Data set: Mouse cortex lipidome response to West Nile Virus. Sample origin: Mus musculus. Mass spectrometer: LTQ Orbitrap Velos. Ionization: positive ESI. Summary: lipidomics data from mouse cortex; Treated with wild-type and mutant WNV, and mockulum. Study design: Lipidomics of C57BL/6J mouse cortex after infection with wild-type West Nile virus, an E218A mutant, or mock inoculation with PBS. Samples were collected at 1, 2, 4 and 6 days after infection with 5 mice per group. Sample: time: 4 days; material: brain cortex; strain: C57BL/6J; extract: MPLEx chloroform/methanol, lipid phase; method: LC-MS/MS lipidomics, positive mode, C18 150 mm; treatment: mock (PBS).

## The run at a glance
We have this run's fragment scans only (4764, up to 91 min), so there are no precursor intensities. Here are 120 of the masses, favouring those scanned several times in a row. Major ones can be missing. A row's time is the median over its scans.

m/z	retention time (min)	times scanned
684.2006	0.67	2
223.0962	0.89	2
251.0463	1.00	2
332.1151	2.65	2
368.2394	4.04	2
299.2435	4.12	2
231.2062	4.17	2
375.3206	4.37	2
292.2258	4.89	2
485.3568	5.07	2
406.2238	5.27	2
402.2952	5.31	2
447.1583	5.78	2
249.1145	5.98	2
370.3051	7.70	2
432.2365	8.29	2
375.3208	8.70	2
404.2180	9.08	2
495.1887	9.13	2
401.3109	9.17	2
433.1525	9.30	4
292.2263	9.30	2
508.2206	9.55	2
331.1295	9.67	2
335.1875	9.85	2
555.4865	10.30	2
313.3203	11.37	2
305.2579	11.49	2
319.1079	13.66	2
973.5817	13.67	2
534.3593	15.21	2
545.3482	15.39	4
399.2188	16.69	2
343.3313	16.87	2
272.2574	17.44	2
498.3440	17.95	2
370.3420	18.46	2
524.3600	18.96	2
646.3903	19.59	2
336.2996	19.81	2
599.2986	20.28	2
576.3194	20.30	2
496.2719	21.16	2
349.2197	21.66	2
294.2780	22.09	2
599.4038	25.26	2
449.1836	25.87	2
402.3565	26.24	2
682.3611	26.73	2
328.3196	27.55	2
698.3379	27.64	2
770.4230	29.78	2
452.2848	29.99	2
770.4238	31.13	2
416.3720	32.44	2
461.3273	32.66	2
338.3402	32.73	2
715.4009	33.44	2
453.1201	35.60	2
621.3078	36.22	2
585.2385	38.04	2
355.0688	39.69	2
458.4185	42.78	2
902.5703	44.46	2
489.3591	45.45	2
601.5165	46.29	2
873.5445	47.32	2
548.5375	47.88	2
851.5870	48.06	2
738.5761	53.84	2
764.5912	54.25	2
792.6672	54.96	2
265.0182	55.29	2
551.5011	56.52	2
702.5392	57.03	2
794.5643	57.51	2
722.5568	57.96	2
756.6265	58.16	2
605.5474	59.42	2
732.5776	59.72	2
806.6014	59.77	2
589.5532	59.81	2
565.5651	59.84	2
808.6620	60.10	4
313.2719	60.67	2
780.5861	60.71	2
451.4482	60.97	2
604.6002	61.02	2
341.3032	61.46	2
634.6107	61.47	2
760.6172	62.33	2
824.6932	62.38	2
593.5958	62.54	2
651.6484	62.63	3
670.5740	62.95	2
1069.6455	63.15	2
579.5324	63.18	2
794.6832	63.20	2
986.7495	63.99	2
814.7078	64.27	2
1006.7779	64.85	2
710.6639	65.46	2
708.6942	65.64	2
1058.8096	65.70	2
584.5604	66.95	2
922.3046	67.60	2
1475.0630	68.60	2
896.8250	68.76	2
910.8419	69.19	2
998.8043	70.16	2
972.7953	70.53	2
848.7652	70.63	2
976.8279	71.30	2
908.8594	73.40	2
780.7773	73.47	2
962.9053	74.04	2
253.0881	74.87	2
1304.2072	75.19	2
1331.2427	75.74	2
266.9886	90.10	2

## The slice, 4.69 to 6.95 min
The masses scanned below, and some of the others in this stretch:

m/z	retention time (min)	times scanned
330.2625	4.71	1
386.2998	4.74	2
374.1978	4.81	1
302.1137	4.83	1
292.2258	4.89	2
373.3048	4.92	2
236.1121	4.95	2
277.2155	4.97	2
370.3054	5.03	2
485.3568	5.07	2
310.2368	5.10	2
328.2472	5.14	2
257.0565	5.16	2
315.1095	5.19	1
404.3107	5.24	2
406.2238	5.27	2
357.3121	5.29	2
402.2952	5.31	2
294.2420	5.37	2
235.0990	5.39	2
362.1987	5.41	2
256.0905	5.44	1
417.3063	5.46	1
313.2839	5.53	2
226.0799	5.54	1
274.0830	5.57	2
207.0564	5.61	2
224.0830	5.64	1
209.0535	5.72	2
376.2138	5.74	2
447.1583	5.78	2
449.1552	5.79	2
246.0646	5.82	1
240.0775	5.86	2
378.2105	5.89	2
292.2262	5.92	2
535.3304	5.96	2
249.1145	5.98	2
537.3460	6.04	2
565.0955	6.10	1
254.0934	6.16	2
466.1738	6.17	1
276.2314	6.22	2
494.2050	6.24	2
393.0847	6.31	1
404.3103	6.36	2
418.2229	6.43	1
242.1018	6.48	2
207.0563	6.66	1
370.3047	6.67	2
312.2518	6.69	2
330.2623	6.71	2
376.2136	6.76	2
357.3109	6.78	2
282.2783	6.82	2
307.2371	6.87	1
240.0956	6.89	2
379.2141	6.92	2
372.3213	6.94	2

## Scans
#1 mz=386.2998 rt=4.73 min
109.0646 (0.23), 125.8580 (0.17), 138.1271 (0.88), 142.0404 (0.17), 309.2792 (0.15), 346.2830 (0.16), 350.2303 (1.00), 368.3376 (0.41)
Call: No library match. No confident formula. Small ions: 138.1271 C9H16N+, 109.0646 C7H9O+.

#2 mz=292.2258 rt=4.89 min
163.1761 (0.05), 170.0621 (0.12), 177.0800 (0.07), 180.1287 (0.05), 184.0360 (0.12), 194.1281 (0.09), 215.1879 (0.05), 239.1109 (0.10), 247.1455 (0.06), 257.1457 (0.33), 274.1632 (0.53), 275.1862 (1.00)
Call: Ion formula C18H30NO2+; adduct and structure open. Much of the strong signal is not assigned to this ion.

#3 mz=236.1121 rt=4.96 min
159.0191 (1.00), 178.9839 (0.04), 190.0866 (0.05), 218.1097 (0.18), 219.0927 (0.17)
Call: Ion formula probably C9H18NO6+. This scan alone may not settle the call. Much of the strong signal is not assigned to this ion.

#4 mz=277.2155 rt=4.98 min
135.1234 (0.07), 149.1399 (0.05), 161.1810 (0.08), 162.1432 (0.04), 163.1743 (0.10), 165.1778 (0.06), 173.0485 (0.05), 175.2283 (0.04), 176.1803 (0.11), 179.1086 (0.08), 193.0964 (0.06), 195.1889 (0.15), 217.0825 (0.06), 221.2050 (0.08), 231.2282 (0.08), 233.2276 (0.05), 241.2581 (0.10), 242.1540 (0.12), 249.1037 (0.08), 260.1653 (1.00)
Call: Ion formula C18H29O2+; adduct and structure open. This scan alone may not settle the call. Much of the strong signal is not assigned to this ion.

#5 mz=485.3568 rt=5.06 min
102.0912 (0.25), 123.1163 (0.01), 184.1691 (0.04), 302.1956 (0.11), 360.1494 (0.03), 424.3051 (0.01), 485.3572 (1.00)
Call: [M+H]+ of C26H48N2O6, probably CC1(C)CC(OC(=O)CCC(=O)OC2CC(C)(C)N(CCO)C(C)(C)C2)CC(C)(C)N1CCO. Confidence 0.70.
Annotated peaks: 102.0912 = C5H12NO+ | 123.1163 = C9H15+ | 184.1691 = C11H22NO+ (piece *C1CC(C)(C)N(CCO)C(C)(C)C1) | 302.1956 = C15H28NO5+ (piece *OC(=O)CCC(=O)OC1CC(C)(C)N(CCO)C(C)(C)C1) | 424.3051 = C24H42NO5+ | 485.3572 = C26H49N2O6+ precursor
Chance of each structure for C26H48N2O6 [M+H]+: CC1(C)CC(OC(=O)CCC(=O)OC2CC(C)(C)N(CCO)C(C)(C)C2)CC(C)(C)N1CCO: 0.70 | CCON1C(C)(C)CC(OC(=O)CCC(=O)OC2CC(C)(C)N(OCC)C(C)(C)C2)CC1(C)C: 0.04 | something else: 0.26

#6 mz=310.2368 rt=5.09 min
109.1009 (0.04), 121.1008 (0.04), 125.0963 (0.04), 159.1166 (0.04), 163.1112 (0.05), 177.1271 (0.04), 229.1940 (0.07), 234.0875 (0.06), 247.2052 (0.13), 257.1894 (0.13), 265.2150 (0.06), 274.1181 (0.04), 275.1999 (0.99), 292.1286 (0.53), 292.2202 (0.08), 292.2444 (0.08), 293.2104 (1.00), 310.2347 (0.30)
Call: Ion C18H32NO3+, likely [M+NH4]+ of C18H28O3; structure open. Confidence 0.78.
Annotated peaks: 109.1009 = C8H13+ | 121.1008 = C9H13+ | 125.0963 = C8H13O+ | 159.1166 = C12H15+ | 163.1112 = C11H15O+ | 177.1271 = C12H17O+ | 229.1940 = C17H25+ | 247.2052 = C17H27O+ | 257.1894 = C18H25O+ | 265.2150 = C17H29O2+ | 275.1999 = C18H27O2+ | 293.2104 = C18H29O3+ | 310.2347 = C18H32NO3+ precursor
Chance of each structure for C18H28O3 [M+NH4]+: FA 18:4+1O, CCC=CCC1C(=O)C=CC1CCCCCCCC(=O)O: 0.10 | 12,13(S)-EOTrE, CCC=CCC1OC1=CC=CCCCCCCCC(=O)O: 0.04 | something else: 0.86

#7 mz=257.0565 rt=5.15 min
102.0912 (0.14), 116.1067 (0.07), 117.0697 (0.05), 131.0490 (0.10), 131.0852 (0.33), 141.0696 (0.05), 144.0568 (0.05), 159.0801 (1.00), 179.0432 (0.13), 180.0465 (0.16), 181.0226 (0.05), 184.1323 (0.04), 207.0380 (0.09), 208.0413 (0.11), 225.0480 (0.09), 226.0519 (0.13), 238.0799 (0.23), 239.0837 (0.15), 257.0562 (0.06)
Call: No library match. No confident formula. Precursor loses H3PO4 to 159.0801. Small ions: 131.0852 C10H11+, 117.0697 C9H9+.

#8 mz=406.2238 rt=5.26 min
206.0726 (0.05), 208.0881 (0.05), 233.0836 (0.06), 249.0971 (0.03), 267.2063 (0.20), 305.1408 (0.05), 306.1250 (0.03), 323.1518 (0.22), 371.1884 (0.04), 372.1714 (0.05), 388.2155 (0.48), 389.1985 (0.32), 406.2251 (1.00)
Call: Ion C22H33ClN3O2+, likely [M+H]+ of C22H32ClN3O2; structure open. Confidence 0.83.
Annotated peaks: 206.0726 = C12H13ClN+ | 208.0881 = C12H15ClN+ | 233.0836 = C13H14ClN2+ | 267.2063 = C15H27N2O2+ | 305.1408 = C17H22ClN2O+ | 306.1250 = C17H21ClNO2+ | 323.1518 = C17H24ClN2O2+ | 371.1884 = C22H28ClN2O+ | 388.2155 = C22H31ClN3O+ | 389.1985 = C22H30ClN2O2+ | 406.2251 = C22H33ClN3O2+ precursor

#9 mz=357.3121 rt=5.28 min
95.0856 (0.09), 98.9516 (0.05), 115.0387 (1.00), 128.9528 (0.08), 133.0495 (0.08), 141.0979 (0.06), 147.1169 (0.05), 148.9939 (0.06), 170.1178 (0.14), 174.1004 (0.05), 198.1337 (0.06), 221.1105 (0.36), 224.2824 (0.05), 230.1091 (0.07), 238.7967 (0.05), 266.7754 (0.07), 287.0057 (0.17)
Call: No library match. No confident formula. Small ions: 170.1178 C9H16NO2+, 147.1169 C11H15+, 115.0387 C5H7O3+, 95.0856 C7H11+.

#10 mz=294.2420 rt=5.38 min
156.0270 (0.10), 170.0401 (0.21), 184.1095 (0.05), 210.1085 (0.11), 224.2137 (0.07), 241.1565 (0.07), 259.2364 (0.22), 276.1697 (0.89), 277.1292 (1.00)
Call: Ion formula C18H32NO2+; adduct and structure open. This scan alone may not settle the call. Much of the strong signal is not assigned to this ion.

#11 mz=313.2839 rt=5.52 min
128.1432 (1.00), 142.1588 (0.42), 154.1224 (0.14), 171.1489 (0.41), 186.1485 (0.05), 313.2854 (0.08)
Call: Ion formula probably C18H37N2O2+. Confidence 0.78.
Annotated peaks: 128.1432 = C8H18N+ | 142.1588 = C9H20N+ | 154.1224 = C9H16NO+ | 171.1489 = C9H19N2O+ | 186.1485 = C10H20NO2+ | 313.2854 = C18H37N2O2+ precursor

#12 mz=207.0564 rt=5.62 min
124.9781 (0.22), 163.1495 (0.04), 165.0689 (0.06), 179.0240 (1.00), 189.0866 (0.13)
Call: Ion formula C12H12ClO+; adduct and structure open. This scan alone may not settle the call. Much of the strong signal is not assigned to this ion.

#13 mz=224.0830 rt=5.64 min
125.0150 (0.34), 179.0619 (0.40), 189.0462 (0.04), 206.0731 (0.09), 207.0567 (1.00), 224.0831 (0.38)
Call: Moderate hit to Norketamine, c1cccc(Cl)c1C1(N)CCCCC1=O; C12H14ClNO as [M+H]+. The formula is firmer than the structure. Class: Benzene and substituted derivatives.
Annotated peaks: 125.0150 = C7H6Cl+ | 179.0619 = C11H12Cl+ | 189.0462 = C12H10Cl+ | 206.0731 = C12H13ClN+ | 207.0567 = C12H12ClO+ | 224.0831 = C12H15ClNO+ precursor

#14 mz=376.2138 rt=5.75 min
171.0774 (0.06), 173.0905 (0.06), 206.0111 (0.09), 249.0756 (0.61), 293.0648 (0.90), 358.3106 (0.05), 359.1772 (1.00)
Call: Ion formula probably C21H31ClN3O+. This scan alone may not settle the call.

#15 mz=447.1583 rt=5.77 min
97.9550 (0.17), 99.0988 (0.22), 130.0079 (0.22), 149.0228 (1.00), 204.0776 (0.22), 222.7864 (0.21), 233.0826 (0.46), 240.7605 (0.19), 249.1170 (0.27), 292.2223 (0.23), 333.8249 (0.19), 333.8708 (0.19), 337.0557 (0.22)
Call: [2M+H]+ of C12H14ClNO, probably Norketamine, NC1(c2ccccc2Cl)CCCCC1=O. This ion alone may not settle the call. Confidence 0.76.
Annotated peaks: 97.9550 = CH2Cl2N+ | 204.0776 = C9H15ClNO2+ | 233.0826 = C13H14ClN2+ | 249.1170 = C13H23Cl2+

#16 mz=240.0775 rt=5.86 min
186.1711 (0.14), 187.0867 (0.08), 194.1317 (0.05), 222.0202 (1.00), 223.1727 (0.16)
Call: Ion formula C12H15ClNO2+; adduct and structure open. This scan alone may not settle the call. Much of the strong signal is not assigned to this ion.

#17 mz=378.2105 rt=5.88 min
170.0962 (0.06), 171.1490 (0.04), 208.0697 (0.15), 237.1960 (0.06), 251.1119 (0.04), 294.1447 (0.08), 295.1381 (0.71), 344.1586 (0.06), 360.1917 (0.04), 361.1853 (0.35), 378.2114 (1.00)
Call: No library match. Formula candidates: C16H29N5NaO4+ 0.11. Precursor loses NH3 to 361.1853. Small ions: 171.1490 C9H19N2O+, 170.0962 C12H12N+.

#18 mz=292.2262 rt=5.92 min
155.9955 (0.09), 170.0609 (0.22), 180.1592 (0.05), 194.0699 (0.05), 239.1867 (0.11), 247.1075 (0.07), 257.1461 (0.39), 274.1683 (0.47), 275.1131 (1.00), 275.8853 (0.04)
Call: Ion formula probably C18H30NO2+. This scan alone may not settle the call. Much of the strong signal is not assigned to this ion.

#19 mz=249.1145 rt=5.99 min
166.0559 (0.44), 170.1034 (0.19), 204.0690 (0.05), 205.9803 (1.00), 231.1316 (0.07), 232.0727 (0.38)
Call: Ion formula C14H18ClN2+; adduct and structure open. This scan alone may not settle the call. Much of the strong signal is not assigned to this ion.

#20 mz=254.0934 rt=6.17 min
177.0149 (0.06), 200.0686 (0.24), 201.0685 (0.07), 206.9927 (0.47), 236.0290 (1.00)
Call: Ion formula C13H17ClNO2+; adduct and structure open. This scan alone may not settle the call. Much of the strong signal is not assigned to this ion.

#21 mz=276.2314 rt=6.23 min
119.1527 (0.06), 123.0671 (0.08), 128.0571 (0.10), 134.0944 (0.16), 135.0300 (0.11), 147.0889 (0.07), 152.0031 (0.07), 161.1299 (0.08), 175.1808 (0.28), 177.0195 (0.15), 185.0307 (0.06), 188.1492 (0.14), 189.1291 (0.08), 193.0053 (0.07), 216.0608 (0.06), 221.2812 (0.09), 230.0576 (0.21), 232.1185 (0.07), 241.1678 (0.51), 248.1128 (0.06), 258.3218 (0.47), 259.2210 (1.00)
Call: Ion formula C18H30NO+; adduct and structure open. This scan alone may not settle the call. Much of the strong signal is not assigned to this ion.

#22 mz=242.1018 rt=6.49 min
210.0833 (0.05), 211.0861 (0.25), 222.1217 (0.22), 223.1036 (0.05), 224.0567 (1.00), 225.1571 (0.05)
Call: Ion formula probably C11H16NO5+. This scan alone may not settle the call. Much of the strong signal is not assigned to this ion.

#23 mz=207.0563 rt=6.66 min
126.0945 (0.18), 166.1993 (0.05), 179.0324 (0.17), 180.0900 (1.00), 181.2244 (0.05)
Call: Ion formula C12H12ClO+; adduct and structure open. This scan alone may not settle the call. Much of the strong signal is not assigned to this ion.

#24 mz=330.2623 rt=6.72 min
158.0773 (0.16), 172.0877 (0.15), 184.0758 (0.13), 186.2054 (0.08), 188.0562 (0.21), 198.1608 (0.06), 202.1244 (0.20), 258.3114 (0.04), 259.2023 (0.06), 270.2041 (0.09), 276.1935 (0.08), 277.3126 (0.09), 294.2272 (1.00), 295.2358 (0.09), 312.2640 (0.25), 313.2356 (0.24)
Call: Ion formula probably C18H36NO4+. Much of the strong signal is not assigned to this ion.

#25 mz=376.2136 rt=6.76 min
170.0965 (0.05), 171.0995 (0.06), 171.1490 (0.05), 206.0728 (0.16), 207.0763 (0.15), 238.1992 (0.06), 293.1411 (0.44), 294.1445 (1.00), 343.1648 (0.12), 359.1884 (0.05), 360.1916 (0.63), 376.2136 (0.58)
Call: Ion formula probably C21H31ClN3O+. This scan alone may not settle the call. Much of the strong signal is not assigned to this ion.

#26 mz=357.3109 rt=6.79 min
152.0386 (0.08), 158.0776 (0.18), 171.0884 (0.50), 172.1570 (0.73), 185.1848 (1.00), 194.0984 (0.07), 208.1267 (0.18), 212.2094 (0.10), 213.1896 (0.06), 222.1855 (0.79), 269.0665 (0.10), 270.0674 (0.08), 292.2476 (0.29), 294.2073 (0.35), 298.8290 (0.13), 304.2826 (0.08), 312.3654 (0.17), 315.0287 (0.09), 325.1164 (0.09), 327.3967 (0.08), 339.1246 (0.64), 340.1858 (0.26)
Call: Ion formula probably C20H41N2O3+. This scan alone may not settle the call. Much of the strong signal is not assigned to this ion.

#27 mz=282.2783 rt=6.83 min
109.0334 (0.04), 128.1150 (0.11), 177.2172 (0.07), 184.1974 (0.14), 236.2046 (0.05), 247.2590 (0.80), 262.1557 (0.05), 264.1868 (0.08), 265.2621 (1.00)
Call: Ion formula probably C18H36NO+. Much of the strong signal is not assigned to this ion.

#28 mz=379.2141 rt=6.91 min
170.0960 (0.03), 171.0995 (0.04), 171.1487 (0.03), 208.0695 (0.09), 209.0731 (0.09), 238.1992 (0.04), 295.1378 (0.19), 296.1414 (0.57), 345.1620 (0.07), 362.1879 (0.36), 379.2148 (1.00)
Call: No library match. Formula candidates: C19H31N4O2S+ 0.40. Precursor loses NH3 to 362.1879. Small ions: 170.0960 C12H12N+.

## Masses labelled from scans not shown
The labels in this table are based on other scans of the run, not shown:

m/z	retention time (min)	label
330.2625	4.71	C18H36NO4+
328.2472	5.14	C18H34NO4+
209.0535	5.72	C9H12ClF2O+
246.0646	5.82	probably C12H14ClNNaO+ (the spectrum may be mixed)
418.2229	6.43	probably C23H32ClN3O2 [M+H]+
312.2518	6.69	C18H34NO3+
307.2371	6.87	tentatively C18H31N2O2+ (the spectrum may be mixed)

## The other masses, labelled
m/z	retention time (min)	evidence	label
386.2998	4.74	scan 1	unassigned
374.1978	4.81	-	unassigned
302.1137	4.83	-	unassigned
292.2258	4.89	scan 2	probably C18H30NO2+ (the spectrum may be mixed)
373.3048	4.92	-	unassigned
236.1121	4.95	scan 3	tentatively C9H18NO6+ (the spectrum may be mixed)
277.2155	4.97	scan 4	probably C18H29O2+ (the spectrum may be mixed)
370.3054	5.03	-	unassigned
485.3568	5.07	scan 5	likely CC1(C)CC(OC(=O)CCC(=O)OC2CC(C)(C)N(CCO)C(C)(C)C2)CC(C)(C)N1CCO, C26H48N2O6 [M+H]+, usually a lab contaminant
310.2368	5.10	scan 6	probably C18H28O3 [M+NH4]+
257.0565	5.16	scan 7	unassigned
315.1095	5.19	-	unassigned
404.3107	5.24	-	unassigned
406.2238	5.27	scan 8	probably C22H32ClN3O2 [M+H]+
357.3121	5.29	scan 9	unassigned
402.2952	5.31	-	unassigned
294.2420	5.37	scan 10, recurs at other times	probably C18H32NO2+ (the spectrum may be mixed) (perhaps background, or a peak's tail)
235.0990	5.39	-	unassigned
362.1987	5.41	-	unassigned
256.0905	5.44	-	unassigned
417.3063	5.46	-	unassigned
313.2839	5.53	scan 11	tentatively C18H37N2O2+
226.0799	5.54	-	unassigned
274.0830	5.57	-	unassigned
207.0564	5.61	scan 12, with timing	probably [M+H-NH3]+ of the molecule that gives 224.0830 (tentatively Norketamine or an isomer)
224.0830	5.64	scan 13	tentatively Norketamine or an isomer, C12H14ClNO [M+H]+
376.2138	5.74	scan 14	tentatively C21H31ClN3O+
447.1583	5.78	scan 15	likely Norketamine, C12H14ClNO [2M+H]+
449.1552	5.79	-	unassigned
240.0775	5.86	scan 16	probably C12H15ClNO2+ (the spectrum may be mixed)
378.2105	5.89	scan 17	unassigned
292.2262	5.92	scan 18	tentatively C18H30NO2+ (the spectrum may be mixed)
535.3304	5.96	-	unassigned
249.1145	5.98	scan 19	probably C14H18ClN2+ (the spectrum may be mixed)
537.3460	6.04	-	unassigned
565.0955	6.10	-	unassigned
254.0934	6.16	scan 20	probably C13H17ClNO2+ (the spectrum may be mixed)
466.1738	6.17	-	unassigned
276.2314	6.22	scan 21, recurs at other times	probably C18H30NO+ (the spectrum may be mixed) (perhaps background, or a peak's tail)
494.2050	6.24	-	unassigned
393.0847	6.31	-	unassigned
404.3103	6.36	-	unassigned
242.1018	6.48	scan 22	tentatively C11H16NO5+ (the spectrum may be mixed)
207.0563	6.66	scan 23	probably C12H12ClO+ (the spectrum may be mixed)
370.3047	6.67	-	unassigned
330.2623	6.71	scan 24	tentatively C18H36NO4+ (the spectrum may be mixed)
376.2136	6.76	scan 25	tentatively C21H31ClN3O+ (the spectrum may be mixed)
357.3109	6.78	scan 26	tentatively C20H41N2O3+ (the spectrum may be mixed)
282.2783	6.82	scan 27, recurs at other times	tentatively C18H36NO+ (the spectrum may be mixed) (perhaps background, or a peak's tail)
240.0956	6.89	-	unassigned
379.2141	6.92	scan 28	unassigned
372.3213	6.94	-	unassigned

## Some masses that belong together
- At 5.64 min, 2 masses probably come from one molecule, tentatively Norketamine or an isomer (C12H14ClNO): 224.0830 [M+H]+ and 207.0564 [M+H-NH3]+.